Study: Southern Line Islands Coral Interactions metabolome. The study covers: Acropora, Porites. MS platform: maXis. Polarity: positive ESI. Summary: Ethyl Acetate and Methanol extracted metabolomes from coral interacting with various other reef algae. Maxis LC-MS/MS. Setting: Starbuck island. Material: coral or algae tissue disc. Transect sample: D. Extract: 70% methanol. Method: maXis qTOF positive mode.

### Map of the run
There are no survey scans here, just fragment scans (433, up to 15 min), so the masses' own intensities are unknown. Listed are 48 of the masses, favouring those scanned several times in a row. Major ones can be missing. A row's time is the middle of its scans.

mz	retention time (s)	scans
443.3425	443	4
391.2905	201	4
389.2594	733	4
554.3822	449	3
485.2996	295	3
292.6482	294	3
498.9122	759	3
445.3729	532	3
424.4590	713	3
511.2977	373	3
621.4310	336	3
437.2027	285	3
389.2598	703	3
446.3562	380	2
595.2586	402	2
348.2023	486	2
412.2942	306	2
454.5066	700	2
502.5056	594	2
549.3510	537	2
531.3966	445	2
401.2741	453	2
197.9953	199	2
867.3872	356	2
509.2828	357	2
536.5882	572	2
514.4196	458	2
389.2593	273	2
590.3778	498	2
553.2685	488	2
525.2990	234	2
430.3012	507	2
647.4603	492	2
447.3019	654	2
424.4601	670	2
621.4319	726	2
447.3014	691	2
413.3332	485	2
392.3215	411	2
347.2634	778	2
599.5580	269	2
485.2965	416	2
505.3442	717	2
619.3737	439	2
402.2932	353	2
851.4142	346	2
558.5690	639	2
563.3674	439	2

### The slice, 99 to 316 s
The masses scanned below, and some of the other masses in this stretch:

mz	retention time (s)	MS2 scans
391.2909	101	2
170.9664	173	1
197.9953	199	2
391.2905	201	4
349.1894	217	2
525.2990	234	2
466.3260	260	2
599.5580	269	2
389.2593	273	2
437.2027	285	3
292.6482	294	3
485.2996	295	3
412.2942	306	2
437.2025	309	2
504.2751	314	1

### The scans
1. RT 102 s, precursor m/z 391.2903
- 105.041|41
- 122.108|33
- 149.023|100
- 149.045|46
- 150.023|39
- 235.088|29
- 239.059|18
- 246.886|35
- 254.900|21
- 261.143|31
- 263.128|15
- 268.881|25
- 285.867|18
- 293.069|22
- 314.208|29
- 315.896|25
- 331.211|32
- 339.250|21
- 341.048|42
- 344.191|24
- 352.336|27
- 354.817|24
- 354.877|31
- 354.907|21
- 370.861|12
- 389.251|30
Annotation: Best ion formula, uncertain: C24H39O4+. A better scan would help confirm this. Some main peaks are unassigned, so the spectrum may be mixed.

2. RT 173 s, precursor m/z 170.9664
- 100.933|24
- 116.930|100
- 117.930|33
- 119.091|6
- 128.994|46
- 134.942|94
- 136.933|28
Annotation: Likely inorganic or metal-containing ion. (p = 0.80)

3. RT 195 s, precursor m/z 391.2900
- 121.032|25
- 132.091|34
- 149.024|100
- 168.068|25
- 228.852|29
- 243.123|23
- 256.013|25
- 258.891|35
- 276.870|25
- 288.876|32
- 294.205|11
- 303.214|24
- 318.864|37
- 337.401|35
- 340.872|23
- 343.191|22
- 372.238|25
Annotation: Best ion formula, uncertain: C24H39O4+. A better scan would help confirm this. Some main peaks are unassigned, so the spectrum may be mixed.

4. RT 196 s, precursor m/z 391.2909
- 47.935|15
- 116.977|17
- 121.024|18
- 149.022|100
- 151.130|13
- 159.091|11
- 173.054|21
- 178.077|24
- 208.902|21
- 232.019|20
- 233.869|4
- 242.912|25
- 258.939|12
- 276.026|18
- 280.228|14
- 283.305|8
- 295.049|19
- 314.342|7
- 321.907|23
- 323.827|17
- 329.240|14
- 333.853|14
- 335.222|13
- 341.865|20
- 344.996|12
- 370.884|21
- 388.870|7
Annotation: Best ion formula, uncertain: C24H39O4+. A better scan would help confirm this. Some main peaks are unassigned, so the spectrum may be mixed.

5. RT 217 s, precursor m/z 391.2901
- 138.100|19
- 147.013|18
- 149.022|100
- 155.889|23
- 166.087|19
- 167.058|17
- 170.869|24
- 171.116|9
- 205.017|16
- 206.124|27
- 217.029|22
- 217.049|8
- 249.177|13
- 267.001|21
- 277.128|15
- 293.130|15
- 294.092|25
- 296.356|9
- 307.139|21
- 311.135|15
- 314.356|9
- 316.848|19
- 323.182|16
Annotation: Best ion formula, uncertain: C24H39O4+. A better scan would help confirm this. Some main peaks are unassigned, so the spectrum may be mixed.

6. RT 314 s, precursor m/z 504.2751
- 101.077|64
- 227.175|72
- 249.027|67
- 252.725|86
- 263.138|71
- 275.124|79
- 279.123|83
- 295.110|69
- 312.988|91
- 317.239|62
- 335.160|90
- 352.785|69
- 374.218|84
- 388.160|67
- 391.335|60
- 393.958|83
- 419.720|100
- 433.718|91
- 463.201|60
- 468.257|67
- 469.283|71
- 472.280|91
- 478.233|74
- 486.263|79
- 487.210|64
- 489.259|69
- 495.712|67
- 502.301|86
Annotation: Best ion formula, uncertain: C26H43KNO6+. Another ion of the same compound would help confirm this.

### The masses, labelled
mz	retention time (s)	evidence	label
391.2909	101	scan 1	tentatively C24H39O4+ (the spectrum may be mixed)
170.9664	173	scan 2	probably an inorganic or metal-containing ion
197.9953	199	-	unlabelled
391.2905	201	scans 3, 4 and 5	tentatively C24H39O4+ (the spectrum may be mixed)
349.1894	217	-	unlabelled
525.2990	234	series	likely an ethoxylated polymer, in a series with steps of C2H4O
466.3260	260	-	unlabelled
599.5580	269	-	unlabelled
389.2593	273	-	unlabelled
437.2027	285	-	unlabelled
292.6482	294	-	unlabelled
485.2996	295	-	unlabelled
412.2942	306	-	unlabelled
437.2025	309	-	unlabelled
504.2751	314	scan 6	tentatively C26H43KNO6+